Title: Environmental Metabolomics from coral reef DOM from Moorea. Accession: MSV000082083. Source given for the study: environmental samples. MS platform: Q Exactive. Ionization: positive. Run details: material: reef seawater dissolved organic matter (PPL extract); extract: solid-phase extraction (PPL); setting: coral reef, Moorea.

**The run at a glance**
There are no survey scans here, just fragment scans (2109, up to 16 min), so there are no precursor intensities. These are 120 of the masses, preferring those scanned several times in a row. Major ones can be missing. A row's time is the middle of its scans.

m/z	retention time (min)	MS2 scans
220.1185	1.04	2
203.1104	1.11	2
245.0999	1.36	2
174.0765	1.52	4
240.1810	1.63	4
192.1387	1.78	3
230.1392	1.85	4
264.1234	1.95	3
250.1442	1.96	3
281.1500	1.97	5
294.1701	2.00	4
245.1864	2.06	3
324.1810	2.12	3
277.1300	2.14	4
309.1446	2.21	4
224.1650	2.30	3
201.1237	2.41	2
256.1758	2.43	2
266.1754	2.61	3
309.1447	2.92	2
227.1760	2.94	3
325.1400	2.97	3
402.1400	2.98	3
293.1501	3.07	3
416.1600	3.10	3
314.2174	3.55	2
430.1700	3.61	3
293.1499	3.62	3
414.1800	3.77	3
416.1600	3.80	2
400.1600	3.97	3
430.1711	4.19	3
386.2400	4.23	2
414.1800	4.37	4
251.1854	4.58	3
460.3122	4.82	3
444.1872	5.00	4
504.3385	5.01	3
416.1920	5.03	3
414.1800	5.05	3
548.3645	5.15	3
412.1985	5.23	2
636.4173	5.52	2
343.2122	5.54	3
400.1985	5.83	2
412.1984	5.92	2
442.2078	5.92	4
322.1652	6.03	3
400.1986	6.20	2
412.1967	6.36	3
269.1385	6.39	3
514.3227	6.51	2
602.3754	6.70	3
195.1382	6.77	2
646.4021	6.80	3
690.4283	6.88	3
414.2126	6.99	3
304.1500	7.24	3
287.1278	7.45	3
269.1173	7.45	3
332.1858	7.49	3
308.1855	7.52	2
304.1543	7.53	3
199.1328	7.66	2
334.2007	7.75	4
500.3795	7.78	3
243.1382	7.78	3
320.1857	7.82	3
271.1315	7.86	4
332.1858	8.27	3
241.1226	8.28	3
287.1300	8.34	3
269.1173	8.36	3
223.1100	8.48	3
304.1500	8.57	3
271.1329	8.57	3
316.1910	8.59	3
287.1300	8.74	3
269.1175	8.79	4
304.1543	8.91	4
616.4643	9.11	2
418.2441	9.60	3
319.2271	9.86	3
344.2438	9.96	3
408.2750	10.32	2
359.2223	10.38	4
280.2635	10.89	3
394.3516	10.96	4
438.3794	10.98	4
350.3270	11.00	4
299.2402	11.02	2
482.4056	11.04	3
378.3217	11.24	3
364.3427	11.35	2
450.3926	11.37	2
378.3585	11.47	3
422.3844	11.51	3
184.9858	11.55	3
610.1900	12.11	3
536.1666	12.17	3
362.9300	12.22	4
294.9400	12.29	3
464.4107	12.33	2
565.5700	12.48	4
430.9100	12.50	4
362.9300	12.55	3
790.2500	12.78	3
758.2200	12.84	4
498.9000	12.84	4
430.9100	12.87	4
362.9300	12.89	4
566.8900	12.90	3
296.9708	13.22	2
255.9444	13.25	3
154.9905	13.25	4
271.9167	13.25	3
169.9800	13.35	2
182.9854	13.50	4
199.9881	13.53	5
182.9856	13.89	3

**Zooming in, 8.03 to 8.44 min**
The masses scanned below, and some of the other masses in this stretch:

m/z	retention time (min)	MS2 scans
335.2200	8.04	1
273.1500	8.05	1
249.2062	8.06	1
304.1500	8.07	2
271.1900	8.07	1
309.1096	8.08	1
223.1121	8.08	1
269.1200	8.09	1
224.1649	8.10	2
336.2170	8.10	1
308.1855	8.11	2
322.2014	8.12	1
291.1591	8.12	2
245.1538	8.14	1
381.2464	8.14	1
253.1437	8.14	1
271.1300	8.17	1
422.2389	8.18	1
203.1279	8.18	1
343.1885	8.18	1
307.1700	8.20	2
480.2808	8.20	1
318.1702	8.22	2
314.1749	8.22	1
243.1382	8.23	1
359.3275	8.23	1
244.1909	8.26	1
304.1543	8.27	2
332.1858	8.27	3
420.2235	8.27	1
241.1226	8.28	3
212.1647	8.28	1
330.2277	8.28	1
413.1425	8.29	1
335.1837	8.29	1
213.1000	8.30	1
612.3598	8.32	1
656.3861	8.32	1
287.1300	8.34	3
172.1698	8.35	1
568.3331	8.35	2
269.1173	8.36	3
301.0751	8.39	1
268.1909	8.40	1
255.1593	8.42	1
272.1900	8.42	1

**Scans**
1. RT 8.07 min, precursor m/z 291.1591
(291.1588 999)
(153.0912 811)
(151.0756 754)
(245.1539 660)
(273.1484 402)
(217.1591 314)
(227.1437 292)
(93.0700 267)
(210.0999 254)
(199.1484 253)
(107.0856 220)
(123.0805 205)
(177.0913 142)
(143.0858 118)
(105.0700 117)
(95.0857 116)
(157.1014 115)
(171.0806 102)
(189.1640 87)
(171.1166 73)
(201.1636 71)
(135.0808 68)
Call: The ion is C17H23O4+.
Assigned peaks: 93.0700 C7H9+ | 95.0857 C7H11+ | 105.0700 C8H9+ | 107.0856 C8H11+ | 123.0805 C8H11O+ | 135.0808 C9H11O+ | 143.0858 C11H11+ | 151.0756 C9H11O2+ | 153.0912 C9H13O2+ | 157.1014 C12H13+ | 171.0806 C12H11O+ | 171.1166 C13H15+ | 177.0913 C11H13O2+ | 189.1640 C14H21+ | 199.1484 C15H19+ (loss of C2H4O4) | 201.1636 C15H21+ (loss of C2H2O4) | 217.1591 C15H21O+ (loss of C2H2O3) | 227.1437 C16H19O+ (loss of CH2O2 + H2O) | 245.1539 C16H21O2+ (loss of CH2O2) | 273.1484 C17H21O3+ (loss of H2O) | 291.1588 precursor

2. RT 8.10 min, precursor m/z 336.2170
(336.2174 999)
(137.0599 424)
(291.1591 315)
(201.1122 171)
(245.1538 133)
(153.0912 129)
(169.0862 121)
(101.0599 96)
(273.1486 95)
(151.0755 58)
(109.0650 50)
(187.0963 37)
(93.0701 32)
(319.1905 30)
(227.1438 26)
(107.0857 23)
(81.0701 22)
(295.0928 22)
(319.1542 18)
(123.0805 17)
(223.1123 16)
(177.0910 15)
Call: Ion C19H30NO4+, likely [M+NH4]+ of C19H26O4; structure open.
Assigned peaks: 81.0701 C6H9+ | 93.0701 C7H9+ | 101.0599 C5H9O2+ | 107.0857 C8H11+ | 109.0650 C7H9O+ | 137.0599 C8H9O2+ | 151.0755 C9H11O2+ | 153.0912 C9H13O2+ | 169.0862 C9H13O3+ | 187.0963 C9H15O4+ | 201.1122 C10H17O4+ | 227.1438 C16H19O+ | 245.1538 C16H21O2+ (loss of C3H9NO2) | 273.1486 C17H21O3+ | 291.1591 C17H23O4+ (loss of C2H7N) | 319.1905 C19H27O4+ (loss of NH3) | 336.2174 precursor

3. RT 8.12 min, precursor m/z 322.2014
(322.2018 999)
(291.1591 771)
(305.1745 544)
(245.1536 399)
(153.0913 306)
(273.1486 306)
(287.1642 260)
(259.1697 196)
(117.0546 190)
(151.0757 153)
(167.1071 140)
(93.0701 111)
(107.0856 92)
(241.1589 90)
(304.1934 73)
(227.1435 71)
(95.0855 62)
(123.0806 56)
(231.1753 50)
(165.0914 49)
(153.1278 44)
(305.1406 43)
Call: The ion is C18H28NO4+.
Assigned peaks: 93.0701 C7H9+ | 95.0855 C7H11+ | 107.0856 C8H11+ | 117.0546 C5H9O3+ | 123.0806 C8H11O+ | 151.0757 C9H11O2+ | 153.0913 C9H13O2+ | 153.1278 C10H17O+ | 165.0914 C10H13O2+ | 167.1071 C10H15O2+ | 227.1435 C16H19O+ | 231.1753 C16H23O+ (loss of C2H5NO3) | 241.1589 C17H21O+ | 245.1536 C16H21O2+ (loss of C2H7NO2) | 259.1697 C17H23O2+ (loss of CH5NO2) | 273.1486 C17H21O3+ | 287.1642 C18H23O3+ (loss of H2O + NH3) | 291.1591 C17H23O4+ (loss of CH5N) | 305.1745 C18H25O4+ (loss of NH3) | 322.2018 precursor

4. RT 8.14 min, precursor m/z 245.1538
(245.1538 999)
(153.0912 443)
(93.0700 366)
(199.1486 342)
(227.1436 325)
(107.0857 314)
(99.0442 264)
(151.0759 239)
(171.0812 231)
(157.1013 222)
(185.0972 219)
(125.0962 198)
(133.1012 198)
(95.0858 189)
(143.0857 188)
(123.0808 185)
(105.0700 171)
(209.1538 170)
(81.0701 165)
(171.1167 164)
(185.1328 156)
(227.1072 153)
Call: The ion is C16H21O2+.
Assigned peaks: 81.0701 C6H9+ | 93.0700 C7H9+ | 95.0858 C7H11+ | 99.0442 C5H7O2+ | 105.0700 C8H9+ | 107.0857 C8H11+ | 123.0808 C8H11O+ | 125.0962 C8H13O+ | 133.1012 C10H13+ | 143.0857 C11H11+ | 151.0759 C9H11O2+ (loss of C7H10) | 153.0912 C9H13O2+ (loss of C7H8) | 157.1013 C12H13+ (loss of C4H8O2) | 171.0812 C12H11O+ (loss of C4H10O) | 171.1167 C13H15+ (loss of C3H6O2) | 185.0972 C13H13O+ (loss of C3H8O) | 185.1328 C14H17+ (loss of C2H4O2) | 199.1486 C15H19+ (loss of CH2O2) | 227.1436 C16H19O+ (loss of H2O) | 245.1538 precursor

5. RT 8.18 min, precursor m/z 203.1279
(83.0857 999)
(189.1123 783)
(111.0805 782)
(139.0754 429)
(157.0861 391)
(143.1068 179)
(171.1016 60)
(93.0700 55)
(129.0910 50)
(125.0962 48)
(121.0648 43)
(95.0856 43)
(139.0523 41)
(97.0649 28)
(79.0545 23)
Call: Ion C10H19O4+, likely [M+H]+ of C10H18O4; structure open. Class: Fatty Acyls.
Ranked candidates for C10H18O4 [M+H]+: 8-ethoxy-8-oxooctanoic acid, CCOC(=O)CCCCCCC(=O)O 18% | Dimethyl suberate, COC(=O)CCCCCCC(=O)OC 13% | Sebacic acid, O=C(O)CCCCCCCCC(=O)O 9% | COC(=O)CCCCCCCC(=O)O 8% | none of these 52%
Assigned peaks: 83.0857 C6H11+ | 93.0700 C7H9+ | 95.0856 C7H11+ | 111.0805 C7H11O+ (loss of C3H8O3) | 121.0648 C8H9O+ | 125.0962 C8H13O+ (loss of C2H6O3) | 129.0910 C7H13O2+ (loss of C3H6O2) | 139.0754 C8H11O2+ | 143.1068 C8H15O2+ (loss of C2H4O2) | 157.0861 C8H13O3+ (loss of C2H6O) | 171.1016 C9H15O3+ (loss of CH4O) | 189.1123 C9H17O4+ (loss of CH2)

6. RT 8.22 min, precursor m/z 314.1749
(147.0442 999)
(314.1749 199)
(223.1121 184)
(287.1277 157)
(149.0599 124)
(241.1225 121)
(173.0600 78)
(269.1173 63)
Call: The ion is C19H24NO3+.
Assigned peaks: 147.0442 C9H7O2+ | 149.0599 C9H9O2+ | 173.0600 C11H9O2+ | 223.1121 C16H15O+ (loss of C3H9NO2) | 241.1225 C16H17O2+ (loss of C3H7NO) | 269.1173 C17H17O3+ (loss of C2H7N) | 314.1749 precursor

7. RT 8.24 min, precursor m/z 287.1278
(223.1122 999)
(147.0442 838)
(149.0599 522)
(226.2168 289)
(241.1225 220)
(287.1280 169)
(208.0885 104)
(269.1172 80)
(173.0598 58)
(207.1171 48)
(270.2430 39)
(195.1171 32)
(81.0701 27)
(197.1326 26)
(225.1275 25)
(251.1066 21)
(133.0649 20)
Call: The ion is C17H19O4+.
Assigned peaks: 147.0442 C9H7O2+ | 149.0599 C9H9O2+ | 173.0598 C11H9O2+ | 207.1171 C16H15+ (loss of CH4O4) | 208.0885 C15H12O+• | 223.1122 C16H15O+ (loss of CH2O2 + H2O) | 241.1225 C16H17O2+ (loss of CH2O2) | 269.1172 C17H17O3+ (loss of H2O) | 287.1280 precursor

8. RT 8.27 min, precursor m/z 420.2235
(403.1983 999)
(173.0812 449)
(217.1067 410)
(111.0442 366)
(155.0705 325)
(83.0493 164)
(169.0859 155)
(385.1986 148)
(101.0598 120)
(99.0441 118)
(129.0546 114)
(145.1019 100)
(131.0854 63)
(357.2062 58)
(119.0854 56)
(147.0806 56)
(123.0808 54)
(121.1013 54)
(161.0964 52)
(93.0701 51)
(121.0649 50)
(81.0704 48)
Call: Ion C19H34NO9+, likely [M+NH4]+ of C19H30O9; structure open.
Assigned peaks: 81.0704 C6H9+ | 83.0493 C5H7O+ | 93.0701 C7H9+ | 99.0441 C5H7O2+ | 101.0598 C5H9O2+ | 111.0442 C6H7O2+ | 119.0854 C9H11+ | 121.0649 C8H9O+ | 121.1013 C9H13+ | 123.0808 C8H11O+ | 129.0546 C6H9O3+ | 131.0854 C10H11+ | 145.1019 C11H13+ | 147.0806 C10H11O+ | 155.0705 C8H11O3+ | 161.0964 C11H13O+ | 169.0859 C9H13O3+ | 173.0812 C8H13O4+ | 217.1067 C10H17O5+

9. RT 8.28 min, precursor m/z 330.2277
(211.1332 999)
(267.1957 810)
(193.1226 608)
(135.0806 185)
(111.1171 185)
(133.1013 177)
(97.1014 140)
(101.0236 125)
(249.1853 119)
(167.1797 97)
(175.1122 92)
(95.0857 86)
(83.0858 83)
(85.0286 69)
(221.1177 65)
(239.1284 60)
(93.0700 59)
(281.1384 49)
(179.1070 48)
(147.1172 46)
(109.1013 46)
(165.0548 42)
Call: Ion C17H32NO5+, likely [M+NH4]+ of C17H28O5; structure open.
Assigned peaks: 83.0858 C6H11+ | 85.0286 C4H5O2+ | 93.0700 C7H9+ | 95.0857 C7H11+ | 97.1014 C7H13+ | 101.0236 C4H5O3+ | 109.1013 C8H13+ | 111.1171 C8H15+ | 133.1013 C10H13+ | 135.0806 C9H11O+ | 147.1172 C11H15+ | 165.0548 C9H9O3+ | 167.1797 C12H23+ | 175.1122 C12H15O+ | 179.1070 C11H15O2+ | 211.1332 C12H19O3+ | 249.1853 C16H25O2+ | 267.1957 C16H27O3+ (loss of CH5NO2)

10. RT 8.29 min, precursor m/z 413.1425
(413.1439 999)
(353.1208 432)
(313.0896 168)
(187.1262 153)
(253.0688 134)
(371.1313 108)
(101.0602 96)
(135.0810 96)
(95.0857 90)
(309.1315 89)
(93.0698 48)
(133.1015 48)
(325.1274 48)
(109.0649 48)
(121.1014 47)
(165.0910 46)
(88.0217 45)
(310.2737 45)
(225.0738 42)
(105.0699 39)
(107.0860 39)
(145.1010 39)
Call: Ion C17H26NaO10+, likely [M+Na]+ of C17H26O10; structure open.
Ranked candidates for C17H26O10 [M+Na]+: reptoside, CC(=O)OC1(C)CCC2(O)C=COC(OC3OC(CO)C(O)C(O)C3O)C21 31% | CC(=O)OC1(C)CC(O)C2C=COC(OC3OC(CO)C(O)C(O)C3O)C21 6% | none of these 63%
Assigned peaks: 93.0698 C7H9+ | 95.0857 C7H11+ | 101.0602 C5H9O2+ | 105.0699 C8H9+ | 107.0860 C8H11+ | 109.0649 C7H9O+ | 121.1014 C9H13+ | 133.1015 C10H13+ | 135.0810 C9H11O+ | 145.1010 C11H13+ | 165.0910 C10H13O2+ | 225.0738 C9H14NaO5+ | 253.0688 C10H14NaO6+ | 309.1315 C14H22NaO6+ | 313.0896 C12H18NaO8+ | 353.1208 C15H22NaO8+ (loss of C2H4O2) | 371.1313 C15H24NaO9+ (loss of C2H2O) | 413.1439 precursor

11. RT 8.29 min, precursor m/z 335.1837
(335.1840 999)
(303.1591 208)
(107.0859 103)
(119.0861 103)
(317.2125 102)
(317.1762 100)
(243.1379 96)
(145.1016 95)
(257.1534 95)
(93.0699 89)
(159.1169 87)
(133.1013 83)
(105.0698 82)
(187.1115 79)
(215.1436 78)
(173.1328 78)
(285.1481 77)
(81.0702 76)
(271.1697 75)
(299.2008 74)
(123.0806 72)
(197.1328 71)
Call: Elutes with scan 9, and the two masses fit one molecule, C17H28O5, as [M+NH4]+ there and [M+Na]+ here. So this ion is probably C17H28NaO5+.
Assigned peaks: 81.0702 C6H9+ | 93.0699 C7H9+ | 105.0698 C8H9+ | 107.0859 C8H11+ | 119.0861 C9H11+ | 123.0806 C8H11O+ | 133.1013 C10H13+ | 145.1016 C11H13+ | 159.1169 C12H15+ | 173.1328 C13H17+ | 197.1328 C15H17+ | 215.1436 C15H19O+ | 243.1379 C16H19O2+ | 257.1534 C17H21O2+ | 335.1840 precursor

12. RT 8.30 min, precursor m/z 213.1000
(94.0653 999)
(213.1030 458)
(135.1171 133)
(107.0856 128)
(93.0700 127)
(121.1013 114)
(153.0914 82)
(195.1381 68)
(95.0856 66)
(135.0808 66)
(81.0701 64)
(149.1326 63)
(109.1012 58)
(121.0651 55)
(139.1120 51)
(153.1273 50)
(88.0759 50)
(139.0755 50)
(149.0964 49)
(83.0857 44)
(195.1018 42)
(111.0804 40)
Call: Ion C13H13N2O+, likely [M+H]+ of C13H12N2O; structure open.
Assigned peaks: 81.0701 C6H9+ | 93.0700 C7H9+ | 94.0653 C6H8N+ | 121.0651 C8H9O+ (loss of C5H4N2) | 135.0808 C9H11O+ (loss of C4H2N2) | 213.1030 precursor

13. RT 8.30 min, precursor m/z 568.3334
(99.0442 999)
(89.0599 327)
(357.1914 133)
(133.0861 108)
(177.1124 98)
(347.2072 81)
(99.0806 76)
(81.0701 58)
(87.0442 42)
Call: Ion C26H50NO12+, likely [M+NH4]+ of C26H46O12; structure open.
Assigned peaks: 81.0701 C6H9+ | 87.0442 C4H7O2+ | 89.0599 C4H9O2+ | 99.0442 C5H7O2+ | 99.0806 C6H11O+ | 133.0861 C6H13O3+ | 177.1124 C8H17O4+ | 347.2072 C17H31O7+

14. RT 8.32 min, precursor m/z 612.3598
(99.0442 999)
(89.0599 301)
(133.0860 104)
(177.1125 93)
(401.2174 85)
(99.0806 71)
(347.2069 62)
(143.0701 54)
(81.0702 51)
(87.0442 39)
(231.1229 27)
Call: Ion C28H54NO13+, likely [M+NH4]+ of C28H50O13; structure open. Class: Carboxylic acids and derivatives.
Assigned peaks: 81.0702 C6H9+ | 89.0599 C4H9O2+ | 99.0442 C5H7O2+ | 99.0806 C6H11O+ | 133.0860 C6H13O3+ | 143.0701 C7H11O3+ | 177.1125 C8H17O4+ | 347.2069 C17H31O7+

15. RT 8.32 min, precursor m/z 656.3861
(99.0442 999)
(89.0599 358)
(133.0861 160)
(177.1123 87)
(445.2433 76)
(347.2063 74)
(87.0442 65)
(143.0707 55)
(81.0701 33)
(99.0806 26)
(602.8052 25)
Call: Ion C30H58NO14+, likely [M+NH4]+ of C30H54O14; structure open. Class: Carboxylic acids and derivatives.
Assigned peaks: 87.0442 C4H7O2+ | 89.0599 C4H9O2+ | 99.0442 C5H7O2+ | 133.0861 C6H13O3+ | 143.0707 C7H11O3+ | 177.1123 C8H17O4+ | 347.2063 C17H31O7+

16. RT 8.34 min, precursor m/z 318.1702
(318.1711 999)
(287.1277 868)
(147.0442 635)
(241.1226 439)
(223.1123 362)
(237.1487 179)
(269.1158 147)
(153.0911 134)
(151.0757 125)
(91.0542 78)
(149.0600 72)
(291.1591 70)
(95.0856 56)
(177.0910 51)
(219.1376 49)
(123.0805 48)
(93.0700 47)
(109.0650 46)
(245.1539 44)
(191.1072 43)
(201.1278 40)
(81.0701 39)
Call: The ion is C18H24NO4+.
Assigned peaks: 81.0701 C6H9+ | 91.0542 C7H7+ | 93.0700 C7H9+ | 95.0856 C7H11+ | 109.0650 C7H9O+ | 123.0805 C8H11O+ | 147.0442 C9H7O2+ | 149.0600 C9H9O2+ | 151.0757 C9H11O2+ | 153.0911 C9H13O2+ | 177.0910 C11H13O2+ | 191.1072 C12H15O2+ | 201.1278 C14H17O+ | 219.1376 C14H19O2+ (loss of C4H5NO2) | 223.1123 C16H15O+ | 237.1487 C14H21O3+ (loss of C4H3NO) | 241.1226 C16H17O2+ (loss of C2H7NO2) | 245.1539 C16H21O2+ (loss of C2H3NO2) | 287.1277 C17H19O4+ (loss of CH5N) | 291.1591 C17H23O4+ (loss of HCN) | 318.1711 precursor

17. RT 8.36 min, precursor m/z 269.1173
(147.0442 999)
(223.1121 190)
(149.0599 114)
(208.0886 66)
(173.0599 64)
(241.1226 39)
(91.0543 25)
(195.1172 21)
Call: The ion is C17H17O3+.
Assigned peaks: 147.0442 C9H7O2+ | 149.0599 C9H9O2+ | 173.0599 C11H9O2+ (loss of C6H8O) | 223.1121 C16H15O+ (loss of CH2O2)

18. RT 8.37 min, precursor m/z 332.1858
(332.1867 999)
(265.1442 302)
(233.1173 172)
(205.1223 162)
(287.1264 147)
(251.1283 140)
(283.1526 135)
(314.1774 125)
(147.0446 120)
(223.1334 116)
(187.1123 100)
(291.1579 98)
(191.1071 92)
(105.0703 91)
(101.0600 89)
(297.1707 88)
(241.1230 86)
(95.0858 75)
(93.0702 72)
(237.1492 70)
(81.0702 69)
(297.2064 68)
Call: Tentative composition C19H26NO4+.
Assigned peaks: 81.0702 C6H9+ | 93.0702 C7H9+ | 95.0858 C7H11+ | 101.0600 C5H9O2+ | 105.0703 C8H9+ | 147.0446 C9H7O2+ | 187.1123 C13H15O+ | 191.1071 C12H15O2+ | 205.1223 C13H17O2+ | 223.1334 C13H19O3+ | 233.1173 C14H17O3+ (loss of C5H9NO) | 237.1492 C14H21O3+ (loss of C5H5NO) | 241.1230 C16H17O2+ (loss of C3H9NO2) | 251.1283 C14H19O4+ (loss of C5H7N) | 265.1442 C15H21O4+ (loss of C4H5N) | 332.1867 precursor

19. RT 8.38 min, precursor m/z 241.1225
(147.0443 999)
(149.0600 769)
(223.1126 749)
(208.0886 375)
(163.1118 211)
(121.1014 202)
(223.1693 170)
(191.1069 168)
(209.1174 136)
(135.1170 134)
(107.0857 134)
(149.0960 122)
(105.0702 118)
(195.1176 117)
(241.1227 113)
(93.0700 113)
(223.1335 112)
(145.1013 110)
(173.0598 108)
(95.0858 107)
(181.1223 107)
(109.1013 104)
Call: The ion is C16H17O2+.
Assigned peaks: 93.0700 C7H9+ | 95.0858 C7H11+ | 105.0702 C8H9+ | 107.0857 C8H11+ | 109.1013 C8H13+ | 121.1014 C9H13+ | 145.1013 C11H13+ (loss of C5H4O2) | 147.0443 C9H7O2+ (loss of C7H10) | 149.0600 C9H9O2+ (loss of C7H8) | 149.0960 C10H13O+ (loss of C6H4O) | 173.0598 C11H9O2+ (loss of C5H8) | 191.1069 C12H15O2+ (loss of C4H2) | 195.1176 C15H15+ (loss of CH2O2) | 208.0886 C15H12O+• | 223.1126 C16H15O+ (loss of H2O) | 241.1227 precursor

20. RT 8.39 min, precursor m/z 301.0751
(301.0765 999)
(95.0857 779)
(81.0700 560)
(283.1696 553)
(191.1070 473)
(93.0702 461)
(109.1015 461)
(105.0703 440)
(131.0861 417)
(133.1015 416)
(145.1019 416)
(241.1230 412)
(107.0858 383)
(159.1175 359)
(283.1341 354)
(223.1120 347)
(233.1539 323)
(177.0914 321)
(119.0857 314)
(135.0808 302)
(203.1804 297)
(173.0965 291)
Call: Tentative composition C18H15NaOP+. This ion alone may not settle the call.

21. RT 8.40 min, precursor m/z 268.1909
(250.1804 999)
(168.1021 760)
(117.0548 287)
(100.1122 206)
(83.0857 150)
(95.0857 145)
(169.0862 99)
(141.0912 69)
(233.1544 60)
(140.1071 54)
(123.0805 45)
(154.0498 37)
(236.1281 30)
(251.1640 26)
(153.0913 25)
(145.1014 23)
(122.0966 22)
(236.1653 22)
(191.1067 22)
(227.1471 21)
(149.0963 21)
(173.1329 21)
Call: The ion is C15H26NO3+.
Assigned peaks: 83.0857 C6H11+ | 95.0857 C7H11+ | 100.1122 C6H14N+ | 117.0548 C5H9O3+ | 123.0805 C8H11O+ | 140.1071 C8H14NO+ | 141.0912 C8H13O2+ | 168.1021 C9H14NO2+ | 169.0862 C9H13O3+ (loss of C6H13N) | 233.1544 C15H21O2+ (loss of H2O + NH3) | 250.1804 C15H24NO2+ (loss of H2O)

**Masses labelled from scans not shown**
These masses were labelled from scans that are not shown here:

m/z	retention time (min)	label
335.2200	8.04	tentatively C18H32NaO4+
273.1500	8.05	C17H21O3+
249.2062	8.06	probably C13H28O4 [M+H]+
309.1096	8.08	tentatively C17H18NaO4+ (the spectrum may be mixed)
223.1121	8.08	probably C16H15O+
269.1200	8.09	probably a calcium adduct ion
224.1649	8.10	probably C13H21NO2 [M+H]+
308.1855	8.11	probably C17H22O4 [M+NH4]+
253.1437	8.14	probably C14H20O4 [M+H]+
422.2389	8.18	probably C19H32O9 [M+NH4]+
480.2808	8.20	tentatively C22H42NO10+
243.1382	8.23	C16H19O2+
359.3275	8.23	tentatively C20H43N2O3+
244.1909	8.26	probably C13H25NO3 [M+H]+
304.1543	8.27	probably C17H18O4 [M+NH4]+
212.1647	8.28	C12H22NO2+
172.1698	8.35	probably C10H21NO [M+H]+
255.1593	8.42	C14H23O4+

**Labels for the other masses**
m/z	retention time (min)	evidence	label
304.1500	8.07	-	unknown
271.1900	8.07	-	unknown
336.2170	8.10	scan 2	probably C19H26O4 [M+NH4]+
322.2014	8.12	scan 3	C18H28NO4+
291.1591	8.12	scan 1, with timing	probably [M+H]+ of the molecule that gives 308.1855 (C17H22O4)
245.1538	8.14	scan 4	C16H21O2+
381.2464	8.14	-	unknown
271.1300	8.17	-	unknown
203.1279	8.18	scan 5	probably C10H18O4 [M+H]+
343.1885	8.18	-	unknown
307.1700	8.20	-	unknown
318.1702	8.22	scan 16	C18H24NO4+
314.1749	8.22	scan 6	C19H24NO3+
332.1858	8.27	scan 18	tentatively C19H26NO4+
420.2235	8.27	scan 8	probably C19H30O9 [M+NH4]+
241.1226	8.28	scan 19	C16H17O2+
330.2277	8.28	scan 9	probably C17H28O5 [M+NH4]+
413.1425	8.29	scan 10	probably C17H26O10 [M+Na]+
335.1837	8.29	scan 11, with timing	probably [M+Na]+ of the molecule that gives 330.2277 (C17H28O5)
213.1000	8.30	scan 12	probably C13H12N2O [M+H]+
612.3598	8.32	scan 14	probably C28H50O13 [M+NH4]+
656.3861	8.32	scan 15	probably C30H54O14 [M+NH4]+
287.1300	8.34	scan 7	C17H19O4+
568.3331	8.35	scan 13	probably C26H46O12 [M+NH4]+
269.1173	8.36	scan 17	C17H17O3+
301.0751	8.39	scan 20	tentatively C18H15NaOP+
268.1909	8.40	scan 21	C15H26NO3+
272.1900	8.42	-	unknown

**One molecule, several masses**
- At 8.11 min, 2 masses probably come from one molecule, C17H22O4: 308.1855 [M+NH4]+ and 291.1591 [M+H]+.
- At 8.28 min, 2 masses probably come from one molecule, C17H28O5: 330.2277 [M+NH4]+ and 335.1837 [M+Na]+.